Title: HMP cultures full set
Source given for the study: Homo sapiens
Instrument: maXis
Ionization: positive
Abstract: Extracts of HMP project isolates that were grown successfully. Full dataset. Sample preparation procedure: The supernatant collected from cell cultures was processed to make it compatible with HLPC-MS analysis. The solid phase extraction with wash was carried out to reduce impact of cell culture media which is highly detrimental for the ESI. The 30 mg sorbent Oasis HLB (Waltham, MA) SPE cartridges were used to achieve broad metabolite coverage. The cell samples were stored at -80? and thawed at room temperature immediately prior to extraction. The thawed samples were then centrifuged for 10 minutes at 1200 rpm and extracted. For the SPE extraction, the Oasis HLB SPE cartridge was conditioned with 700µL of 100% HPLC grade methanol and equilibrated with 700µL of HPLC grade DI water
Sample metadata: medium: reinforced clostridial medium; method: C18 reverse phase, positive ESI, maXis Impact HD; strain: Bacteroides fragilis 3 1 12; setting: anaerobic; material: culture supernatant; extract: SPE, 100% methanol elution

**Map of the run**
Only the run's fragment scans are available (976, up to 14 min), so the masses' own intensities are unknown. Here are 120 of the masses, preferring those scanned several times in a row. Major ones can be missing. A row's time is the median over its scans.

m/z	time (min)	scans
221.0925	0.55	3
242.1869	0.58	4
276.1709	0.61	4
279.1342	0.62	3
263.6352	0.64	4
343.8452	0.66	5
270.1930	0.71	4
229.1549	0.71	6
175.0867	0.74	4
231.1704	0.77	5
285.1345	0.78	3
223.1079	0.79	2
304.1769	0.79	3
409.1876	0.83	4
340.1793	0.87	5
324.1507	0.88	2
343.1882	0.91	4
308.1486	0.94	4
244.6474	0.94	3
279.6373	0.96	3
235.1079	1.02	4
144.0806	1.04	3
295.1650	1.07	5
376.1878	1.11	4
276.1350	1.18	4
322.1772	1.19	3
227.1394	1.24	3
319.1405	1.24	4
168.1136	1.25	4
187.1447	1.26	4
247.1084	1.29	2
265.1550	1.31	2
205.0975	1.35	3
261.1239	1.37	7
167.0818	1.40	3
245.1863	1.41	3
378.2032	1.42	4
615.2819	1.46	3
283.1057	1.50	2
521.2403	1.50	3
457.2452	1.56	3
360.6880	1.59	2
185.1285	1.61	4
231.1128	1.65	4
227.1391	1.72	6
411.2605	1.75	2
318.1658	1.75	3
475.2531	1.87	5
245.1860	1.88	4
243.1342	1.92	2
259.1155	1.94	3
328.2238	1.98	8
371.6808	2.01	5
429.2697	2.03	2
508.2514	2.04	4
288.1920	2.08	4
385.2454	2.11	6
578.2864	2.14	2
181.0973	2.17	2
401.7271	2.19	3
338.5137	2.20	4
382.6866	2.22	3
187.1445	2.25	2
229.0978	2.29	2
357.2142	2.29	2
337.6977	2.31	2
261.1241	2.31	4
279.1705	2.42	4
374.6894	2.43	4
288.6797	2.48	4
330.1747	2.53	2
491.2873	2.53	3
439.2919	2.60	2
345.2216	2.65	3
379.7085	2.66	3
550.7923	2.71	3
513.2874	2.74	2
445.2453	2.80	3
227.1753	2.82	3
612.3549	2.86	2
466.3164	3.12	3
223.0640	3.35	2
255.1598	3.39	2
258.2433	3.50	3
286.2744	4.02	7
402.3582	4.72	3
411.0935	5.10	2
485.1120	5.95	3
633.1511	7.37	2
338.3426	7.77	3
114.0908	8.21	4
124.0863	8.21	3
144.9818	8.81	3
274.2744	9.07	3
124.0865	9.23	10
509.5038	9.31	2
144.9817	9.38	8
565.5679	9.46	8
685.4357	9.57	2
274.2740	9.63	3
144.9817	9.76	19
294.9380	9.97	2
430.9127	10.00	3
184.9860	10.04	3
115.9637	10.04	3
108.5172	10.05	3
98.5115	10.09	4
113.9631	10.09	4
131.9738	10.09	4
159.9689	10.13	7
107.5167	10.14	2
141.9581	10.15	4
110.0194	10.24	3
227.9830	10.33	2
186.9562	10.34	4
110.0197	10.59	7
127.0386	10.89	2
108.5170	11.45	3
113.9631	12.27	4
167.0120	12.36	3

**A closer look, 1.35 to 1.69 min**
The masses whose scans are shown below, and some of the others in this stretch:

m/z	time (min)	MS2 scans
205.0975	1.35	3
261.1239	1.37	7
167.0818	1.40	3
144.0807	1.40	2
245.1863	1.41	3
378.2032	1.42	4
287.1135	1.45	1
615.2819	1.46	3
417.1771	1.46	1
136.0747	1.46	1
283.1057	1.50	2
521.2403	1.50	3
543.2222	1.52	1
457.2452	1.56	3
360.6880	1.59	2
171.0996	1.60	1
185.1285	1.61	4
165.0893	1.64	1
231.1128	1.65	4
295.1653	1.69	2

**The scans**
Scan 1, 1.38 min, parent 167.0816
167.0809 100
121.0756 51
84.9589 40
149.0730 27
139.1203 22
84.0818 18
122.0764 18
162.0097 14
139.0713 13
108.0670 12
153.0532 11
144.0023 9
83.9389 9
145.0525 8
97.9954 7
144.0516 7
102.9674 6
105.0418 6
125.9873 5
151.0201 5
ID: Ion formula C8H11N2O2+; adduct and structure open. A better scan would help confirm this.

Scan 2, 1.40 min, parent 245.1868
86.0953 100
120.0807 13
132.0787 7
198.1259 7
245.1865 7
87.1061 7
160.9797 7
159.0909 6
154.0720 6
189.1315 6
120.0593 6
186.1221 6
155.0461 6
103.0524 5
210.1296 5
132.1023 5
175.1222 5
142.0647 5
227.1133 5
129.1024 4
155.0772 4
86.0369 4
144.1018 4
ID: C12H25N2O3+; most likely C12H24N2O3 as [M+H]+. No structure assigned. Class: Carboxylic acids and derivatives.
Ranked candidates for C12H24N2O3 [M+H]+: Leucylleucine, CC(C)CC(N)C(=O)NC(CC(C)C)C(=O)O, p=0.07; H-Leu-Ile-OH, CCC(C)C(NC(=O)C(N)CC(C)C)C(=O)O, p=0.05; other, p=0.88
Fragment ions: 245.1865 C12H25N2O3+ precursor; 175.1222 C11H15N2+; 144.1018 C7H14NO2+; 132.1023 C6H14NO2+; 129.1024 C6H13N2O+; 120.0807 C8H10N+; 86.0953 C5H12N+

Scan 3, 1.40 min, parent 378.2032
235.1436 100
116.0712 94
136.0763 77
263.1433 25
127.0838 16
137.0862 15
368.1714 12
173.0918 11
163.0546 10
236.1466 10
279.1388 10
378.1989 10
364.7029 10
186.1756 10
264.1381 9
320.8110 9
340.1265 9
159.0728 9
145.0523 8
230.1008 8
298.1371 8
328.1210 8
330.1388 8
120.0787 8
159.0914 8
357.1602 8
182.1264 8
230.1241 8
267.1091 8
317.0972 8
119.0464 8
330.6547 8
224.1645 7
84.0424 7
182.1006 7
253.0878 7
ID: Tentative composition C19H28N3O5+. Class: Carboxylic acids and derivatives.
Ranked candidates for C19H27N3O5 [M+H]+: Val-Tyr-Pro, CC(C)C(N)C(=O)NC(Cc1ccc(O)cc1)C(=O)N1CCCC1C(=O)O, p=0.29; Tyr-Val-Pro, CC(C)C(NC(=O)C(N)Cc1ccc(O)cc1)C(=O)N1CCCC1C(=O)O, p=0.11; other, p=0.60
Fragment ions: 378.1989 C19H28N3O5+ precursor; 298.1371 C13H20N3O5+; 264.1381 C18H18NO+; 235.1436 C13H19N2O2+; 230.1008 C10H16NO5+; 224.1645 C13H22NO2+; 182.1006 C6H16NO5+; 173.0918 C7H13N2O3+; 163.0546 C13H7+; 159.0914 C10H11N2+; 136.0763 C8H10NO+; 116.0712 C5H10NO2+

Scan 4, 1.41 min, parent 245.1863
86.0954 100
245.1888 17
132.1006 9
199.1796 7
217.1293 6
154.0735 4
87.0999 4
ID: [M+H]+ of C12H24N2O3; a weak lead is Leucylleucine, CC(C)CC(N)C(=O)NC(CC(C)C)C(=O)O or something close to it. Class: Carboxylic acids and derivatives.
Fragment ions: 199.1796 C11H23N2O+; 132.1006 C6H14NO2+; 86.0954 C5H12N+

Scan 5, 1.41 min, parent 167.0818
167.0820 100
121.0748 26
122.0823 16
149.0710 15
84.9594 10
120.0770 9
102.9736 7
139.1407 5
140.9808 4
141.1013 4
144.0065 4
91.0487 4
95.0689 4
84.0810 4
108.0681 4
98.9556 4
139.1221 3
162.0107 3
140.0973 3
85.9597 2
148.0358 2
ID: C8H11N2O2+; most likely C8H10N2O2 as [M+H]+. No structure assigned. A better scan would help confirm this.
Fragment ions: 167.0820 C8H11N2O2+ precursor; 149.0710 C8H9N2O+; 122.0823 C7H10N2+•; 121.0748 C7H9N2+; 108.0681 C6H8N2+•; 91.0487 C2H7N2O2+; 84.0810 C5H10N+

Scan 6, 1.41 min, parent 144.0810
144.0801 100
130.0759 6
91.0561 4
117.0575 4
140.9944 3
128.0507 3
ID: Tentative composition C10H10N+. A better scan would help confirm this.

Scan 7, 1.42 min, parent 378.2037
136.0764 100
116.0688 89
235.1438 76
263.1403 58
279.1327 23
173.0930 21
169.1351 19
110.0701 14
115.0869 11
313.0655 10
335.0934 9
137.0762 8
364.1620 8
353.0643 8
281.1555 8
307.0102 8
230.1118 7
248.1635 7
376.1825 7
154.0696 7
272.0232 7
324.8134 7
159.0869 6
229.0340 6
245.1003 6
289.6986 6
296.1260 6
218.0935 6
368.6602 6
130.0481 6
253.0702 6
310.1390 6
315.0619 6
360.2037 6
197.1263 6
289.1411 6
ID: [M+H]+ of C19H27N3O5; a weak lead is Tyr-Val-Pro, CC(C)C(NC(=O)C(N)Cc1ccc(O)cc1)C(=O)N1CCCC1C(=O)O or something close to it. Class: Carboxylic acids and derivatives.
Fragment ions: 310.1390 C14H20N3O5+; 296.1260 C18H18NO3+; 279.1327 C14H19N2O4+; 248.1635 C15H22NO2+; 235.1438 C13H19N2O2+; 230.1118 C9H16N3O4+; 197.1263 C10H17N2O2+; 173.0930 C10H11N3+•; 154.0696 C4H12NO5+; 136.0764 C8H10NO+; 115.0869 C5H11N2O+; 110.0701 C5H8N3+

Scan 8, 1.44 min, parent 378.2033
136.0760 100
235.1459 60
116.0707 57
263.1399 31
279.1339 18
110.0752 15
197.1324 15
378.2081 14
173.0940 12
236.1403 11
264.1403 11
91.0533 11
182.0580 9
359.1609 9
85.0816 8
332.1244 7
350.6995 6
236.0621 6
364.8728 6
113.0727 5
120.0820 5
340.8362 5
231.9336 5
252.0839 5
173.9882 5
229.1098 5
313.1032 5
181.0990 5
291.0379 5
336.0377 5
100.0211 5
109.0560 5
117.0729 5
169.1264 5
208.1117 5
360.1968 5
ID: Tentative composition C19H28N3O5+. Class: Carboxylic acids and derivatives.
Ranked candidates for C19H27N3O5 [M+H]+: Val-Tyr-Pro, CC(C)C(N)C(=O)NC(Cc1ccc(O)cc1)C(=O)N1CCCC1C(=O)O, p=0.37; Tyr-Val-Pro, CC(C)C(NC(=O)C(N)Cc1ccc(O)cc1)C(=O)N1CCCC1C(=O)O, p=0.10; other, p=0.53
Fragment ions: 279.1339 C14H19N2O4+; 263.1399 C14H19N2O3+; 235.1459 C18H19+; 197.1324 C15H17+; 173.0940 C10H11N3+•; 136.0760 C8H10NO+; 116.0707 C5H10NO2+; 91.0533 C7H7+

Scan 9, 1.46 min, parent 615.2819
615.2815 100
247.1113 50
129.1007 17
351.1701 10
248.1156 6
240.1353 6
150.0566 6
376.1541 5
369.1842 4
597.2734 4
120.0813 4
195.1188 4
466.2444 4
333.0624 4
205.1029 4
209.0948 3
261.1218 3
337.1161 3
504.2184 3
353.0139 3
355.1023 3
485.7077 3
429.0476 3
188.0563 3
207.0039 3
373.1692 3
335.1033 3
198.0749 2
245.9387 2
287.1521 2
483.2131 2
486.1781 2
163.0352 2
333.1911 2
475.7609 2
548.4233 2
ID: C26H43N6O9S+; most likely C26H42N6O9S as [M+H]+. No structure assigned. Class: Polypeptides. A better scan would help confirm this.
Fragment ions: 615.2815 C26H43N6O9S+ precursor; 504.2184 C25H34N3O6S+; 353.0139 C7H9N6O9S+; 261.1218 C14H17N2O3+; 198.0749 C9H12NO4+; 188.0563 C8H6N5O+; 120.0813 C8H10N+

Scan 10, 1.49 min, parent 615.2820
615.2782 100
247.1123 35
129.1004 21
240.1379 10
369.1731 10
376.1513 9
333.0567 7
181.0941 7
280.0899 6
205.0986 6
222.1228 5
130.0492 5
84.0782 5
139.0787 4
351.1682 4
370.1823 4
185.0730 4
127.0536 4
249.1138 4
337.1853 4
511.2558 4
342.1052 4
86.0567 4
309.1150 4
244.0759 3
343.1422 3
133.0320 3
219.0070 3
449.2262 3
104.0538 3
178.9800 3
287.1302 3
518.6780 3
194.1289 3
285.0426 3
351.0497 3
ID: C26H43N6O9S+; most likely C26H42N6O9S as [M+H]+. No structure assigned. Class: Polypeptides. A better scan would help confirm this.
Fragment ions: 615.2782 C26H43N6O9S+ precursor; 351.1682 C13H27N4O5S+; 222.1228 C11H16N3O2+; 194.1289 C10H16N3O+; 185.0730 C8H13N2OS+; 133.0320 C5H9O2S+; 130.0492 C5H8NO3+; 127.0536 C10H7+

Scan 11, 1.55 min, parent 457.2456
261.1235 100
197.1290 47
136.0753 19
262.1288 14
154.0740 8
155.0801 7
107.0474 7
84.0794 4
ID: [M+H]+ of C24H32N4O5; a weak lead is Mabetailiamide, CC(C)C1NC(=O)C2CCCN2C(=O)C(Cc2ccc(O)cc2)NC(=O)C2CCCN2C1=O or something close to it. Class: Carboxylic acids and derivatives.
Fragment ions: 261.1235 C14H17N2O3+; 197.1290 C10H17N2O2+; 155.0801 C7H11N2O2+; 136.0753 C8H10NO+; 84.0794 C5H10N+

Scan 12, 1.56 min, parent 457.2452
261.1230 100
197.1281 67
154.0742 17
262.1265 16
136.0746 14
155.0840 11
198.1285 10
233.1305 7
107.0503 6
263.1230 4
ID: [M+H]+ of C24H32N4O5; a weak lead is Mabetailiamide, CC(C)C1NC(=O)C2CCCN2C(=O)C(Cc2ccc(O)cc2)NC(=O)C2CCCN2C1=O or something close to it. Class: Carboxylic acids and derivatives.
Fragment ions: 261.1230 C14H17N2O3+; 233.1305 C18H17+; 197.1281 C10H17N2O2+; 155.0840 C12H11+; 154.0742 C7H10N2O2+•; 136.0746 C8H10NO+

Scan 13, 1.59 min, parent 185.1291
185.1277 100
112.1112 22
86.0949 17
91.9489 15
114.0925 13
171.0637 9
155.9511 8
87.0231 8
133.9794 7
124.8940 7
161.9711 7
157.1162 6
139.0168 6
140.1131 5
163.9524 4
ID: Tentative composition C9H17N2O2+. A better scan would help confirm this.

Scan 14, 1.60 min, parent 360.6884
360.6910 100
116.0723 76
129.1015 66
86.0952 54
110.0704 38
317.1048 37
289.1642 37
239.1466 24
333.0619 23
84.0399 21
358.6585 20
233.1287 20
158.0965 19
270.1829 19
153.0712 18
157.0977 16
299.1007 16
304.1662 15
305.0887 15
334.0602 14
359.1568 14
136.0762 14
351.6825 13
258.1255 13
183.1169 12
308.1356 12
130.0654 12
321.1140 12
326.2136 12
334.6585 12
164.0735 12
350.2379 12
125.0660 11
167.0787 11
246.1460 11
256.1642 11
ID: Small ions: 158.0965 C11H12N+, 136.0762 C8H10NO+, 130.0654 C9H8N+, 86.0952 C5H12N+. No formula scored well. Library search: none.

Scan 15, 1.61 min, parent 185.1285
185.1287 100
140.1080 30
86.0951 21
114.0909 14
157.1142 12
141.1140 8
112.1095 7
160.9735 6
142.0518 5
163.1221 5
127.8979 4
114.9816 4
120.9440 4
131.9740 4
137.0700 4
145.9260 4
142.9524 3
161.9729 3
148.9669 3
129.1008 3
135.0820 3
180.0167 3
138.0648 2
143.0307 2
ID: C9H17N2O2+; most likely C9H16N2O2 as [M+H]+. No structure assigned.

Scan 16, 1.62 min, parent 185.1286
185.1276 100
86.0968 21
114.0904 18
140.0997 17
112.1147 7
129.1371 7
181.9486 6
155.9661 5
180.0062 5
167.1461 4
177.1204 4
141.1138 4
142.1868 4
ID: C9H17N2O2+; most likely C9H16N2O2 as [M+H]+. No structure assigned.

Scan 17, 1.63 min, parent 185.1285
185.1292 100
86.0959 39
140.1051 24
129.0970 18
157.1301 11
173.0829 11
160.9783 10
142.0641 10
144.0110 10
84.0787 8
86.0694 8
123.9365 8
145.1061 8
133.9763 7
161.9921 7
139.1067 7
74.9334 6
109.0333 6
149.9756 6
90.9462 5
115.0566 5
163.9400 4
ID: C9H17N2O2+; most likely C9H16N2O2 as [M+H]+. No structure assigned.

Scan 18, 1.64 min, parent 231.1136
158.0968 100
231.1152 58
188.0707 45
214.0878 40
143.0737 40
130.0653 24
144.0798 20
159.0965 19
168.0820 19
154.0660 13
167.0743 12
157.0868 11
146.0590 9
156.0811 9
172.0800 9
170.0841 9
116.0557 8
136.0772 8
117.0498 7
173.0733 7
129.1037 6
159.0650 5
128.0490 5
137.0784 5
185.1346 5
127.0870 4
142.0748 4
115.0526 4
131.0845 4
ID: Mass differences fit NH3 to 214.0878. Small ions: 158.0968 C11H12N+, 156.0811 C11H10N+, 130.0653 C9H8N+. No formula scored well. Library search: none.

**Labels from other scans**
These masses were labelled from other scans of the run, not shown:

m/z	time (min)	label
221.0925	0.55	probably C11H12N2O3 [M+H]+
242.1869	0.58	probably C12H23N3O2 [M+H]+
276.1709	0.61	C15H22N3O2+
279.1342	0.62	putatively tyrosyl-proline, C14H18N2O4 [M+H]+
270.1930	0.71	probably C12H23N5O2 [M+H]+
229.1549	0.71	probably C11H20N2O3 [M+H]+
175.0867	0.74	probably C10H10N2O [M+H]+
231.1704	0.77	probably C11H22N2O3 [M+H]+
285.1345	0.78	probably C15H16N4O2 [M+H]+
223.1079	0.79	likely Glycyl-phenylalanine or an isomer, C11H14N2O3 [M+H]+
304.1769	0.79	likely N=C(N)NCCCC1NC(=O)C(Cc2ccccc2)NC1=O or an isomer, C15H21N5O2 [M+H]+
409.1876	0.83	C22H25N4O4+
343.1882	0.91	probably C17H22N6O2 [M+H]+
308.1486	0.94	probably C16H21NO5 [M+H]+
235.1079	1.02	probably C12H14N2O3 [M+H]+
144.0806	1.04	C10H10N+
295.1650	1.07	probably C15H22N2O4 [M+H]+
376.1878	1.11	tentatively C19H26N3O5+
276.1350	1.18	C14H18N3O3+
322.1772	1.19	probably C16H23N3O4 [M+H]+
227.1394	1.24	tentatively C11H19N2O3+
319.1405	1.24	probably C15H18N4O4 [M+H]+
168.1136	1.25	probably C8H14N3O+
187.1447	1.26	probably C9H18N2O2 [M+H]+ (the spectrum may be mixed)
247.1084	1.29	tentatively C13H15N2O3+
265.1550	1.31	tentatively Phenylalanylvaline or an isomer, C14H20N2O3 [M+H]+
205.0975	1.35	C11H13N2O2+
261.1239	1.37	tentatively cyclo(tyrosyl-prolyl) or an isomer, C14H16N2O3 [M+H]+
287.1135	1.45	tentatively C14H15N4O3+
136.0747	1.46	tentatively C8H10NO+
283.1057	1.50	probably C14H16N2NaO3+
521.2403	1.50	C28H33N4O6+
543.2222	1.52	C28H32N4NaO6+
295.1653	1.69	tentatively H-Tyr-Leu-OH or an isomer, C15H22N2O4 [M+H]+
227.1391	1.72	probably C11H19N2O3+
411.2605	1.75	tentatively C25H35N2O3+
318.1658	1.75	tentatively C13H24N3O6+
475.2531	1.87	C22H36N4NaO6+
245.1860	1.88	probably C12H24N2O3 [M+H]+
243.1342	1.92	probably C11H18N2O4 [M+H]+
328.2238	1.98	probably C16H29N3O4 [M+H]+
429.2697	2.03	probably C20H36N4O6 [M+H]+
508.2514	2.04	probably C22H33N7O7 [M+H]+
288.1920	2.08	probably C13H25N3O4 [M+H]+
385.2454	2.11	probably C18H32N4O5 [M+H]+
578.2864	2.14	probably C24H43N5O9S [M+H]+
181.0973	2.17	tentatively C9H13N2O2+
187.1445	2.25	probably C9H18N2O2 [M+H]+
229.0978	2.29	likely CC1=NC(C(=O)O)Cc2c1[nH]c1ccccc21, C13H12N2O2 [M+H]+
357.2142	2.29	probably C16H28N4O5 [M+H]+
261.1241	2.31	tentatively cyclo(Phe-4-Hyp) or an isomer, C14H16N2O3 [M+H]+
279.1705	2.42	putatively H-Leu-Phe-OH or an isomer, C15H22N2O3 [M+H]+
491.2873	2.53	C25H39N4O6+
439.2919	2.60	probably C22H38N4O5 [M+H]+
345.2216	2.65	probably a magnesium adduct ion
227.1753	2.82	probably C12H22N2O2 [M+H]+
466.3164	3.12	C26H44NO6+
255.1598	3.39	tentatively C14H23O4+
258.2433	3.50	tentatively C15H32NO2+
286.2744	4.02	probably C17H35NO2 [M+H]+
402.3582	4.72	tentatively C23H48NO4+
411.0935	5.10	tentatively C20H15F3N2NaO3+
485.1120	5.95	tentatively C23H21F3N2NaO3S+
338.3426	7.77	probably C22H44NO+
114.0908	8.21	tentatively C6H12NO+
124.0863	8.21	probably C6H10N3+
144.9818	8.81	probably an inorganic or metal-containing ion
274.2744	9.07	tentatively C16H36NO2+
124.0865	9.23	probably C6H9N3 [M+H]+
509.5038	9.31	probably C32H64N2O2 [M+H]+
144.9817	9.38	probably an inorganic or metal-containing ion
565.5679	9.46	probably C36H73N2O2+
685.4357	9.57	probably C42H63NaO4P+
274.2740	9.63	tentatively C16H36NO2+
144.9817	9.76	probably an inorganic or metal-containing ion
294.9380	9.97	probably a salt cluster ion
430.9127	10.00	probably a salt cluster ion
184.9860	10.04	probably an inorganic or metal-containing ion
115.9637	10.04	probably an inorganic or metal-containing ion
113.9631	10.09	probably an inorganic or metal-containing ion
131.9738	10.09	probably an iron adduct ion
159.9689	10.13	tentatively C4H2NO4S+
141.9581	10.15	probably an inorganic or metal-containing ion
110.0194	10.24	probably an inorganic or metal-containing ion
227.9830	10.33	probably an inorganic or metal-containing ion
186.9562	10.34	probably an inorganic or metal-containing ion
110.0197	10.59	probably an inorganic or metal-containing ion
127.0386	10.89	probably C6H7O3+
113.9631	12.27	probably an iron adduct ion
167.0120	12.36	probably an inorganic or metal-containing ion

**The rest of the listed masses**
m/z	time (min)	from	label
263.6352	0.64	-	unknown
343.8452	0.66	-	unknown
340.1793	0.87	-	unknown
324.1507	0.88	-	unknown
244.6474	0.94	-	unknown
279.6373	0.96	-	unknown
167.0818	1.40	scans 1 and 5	probably C8H10N2O2 [M+H]+
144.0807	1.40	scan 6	tentatively C10H10N+
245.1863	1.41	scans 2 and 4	tentatively Leucylleucine or an isomer, C12H24N2O3 [M+H]+
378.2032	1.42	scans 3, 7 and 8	tentatively Tyr-Val-Pro or an isomer, C19H27N3O5 [M+H]+
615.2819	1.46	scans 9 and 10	probably C26H42N6O9S [M+H]+
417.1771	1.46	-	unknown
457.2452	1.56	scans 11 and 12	tentatively Mabetailiamide or an isomer, C24H32N4O5 [M+H]+
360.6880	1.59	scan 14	unknown
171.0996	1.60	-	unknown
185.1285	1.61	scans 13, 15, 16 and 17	probably C9H16N2O2 [M+H]+
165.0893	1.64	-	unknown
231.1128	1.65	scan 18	unknown
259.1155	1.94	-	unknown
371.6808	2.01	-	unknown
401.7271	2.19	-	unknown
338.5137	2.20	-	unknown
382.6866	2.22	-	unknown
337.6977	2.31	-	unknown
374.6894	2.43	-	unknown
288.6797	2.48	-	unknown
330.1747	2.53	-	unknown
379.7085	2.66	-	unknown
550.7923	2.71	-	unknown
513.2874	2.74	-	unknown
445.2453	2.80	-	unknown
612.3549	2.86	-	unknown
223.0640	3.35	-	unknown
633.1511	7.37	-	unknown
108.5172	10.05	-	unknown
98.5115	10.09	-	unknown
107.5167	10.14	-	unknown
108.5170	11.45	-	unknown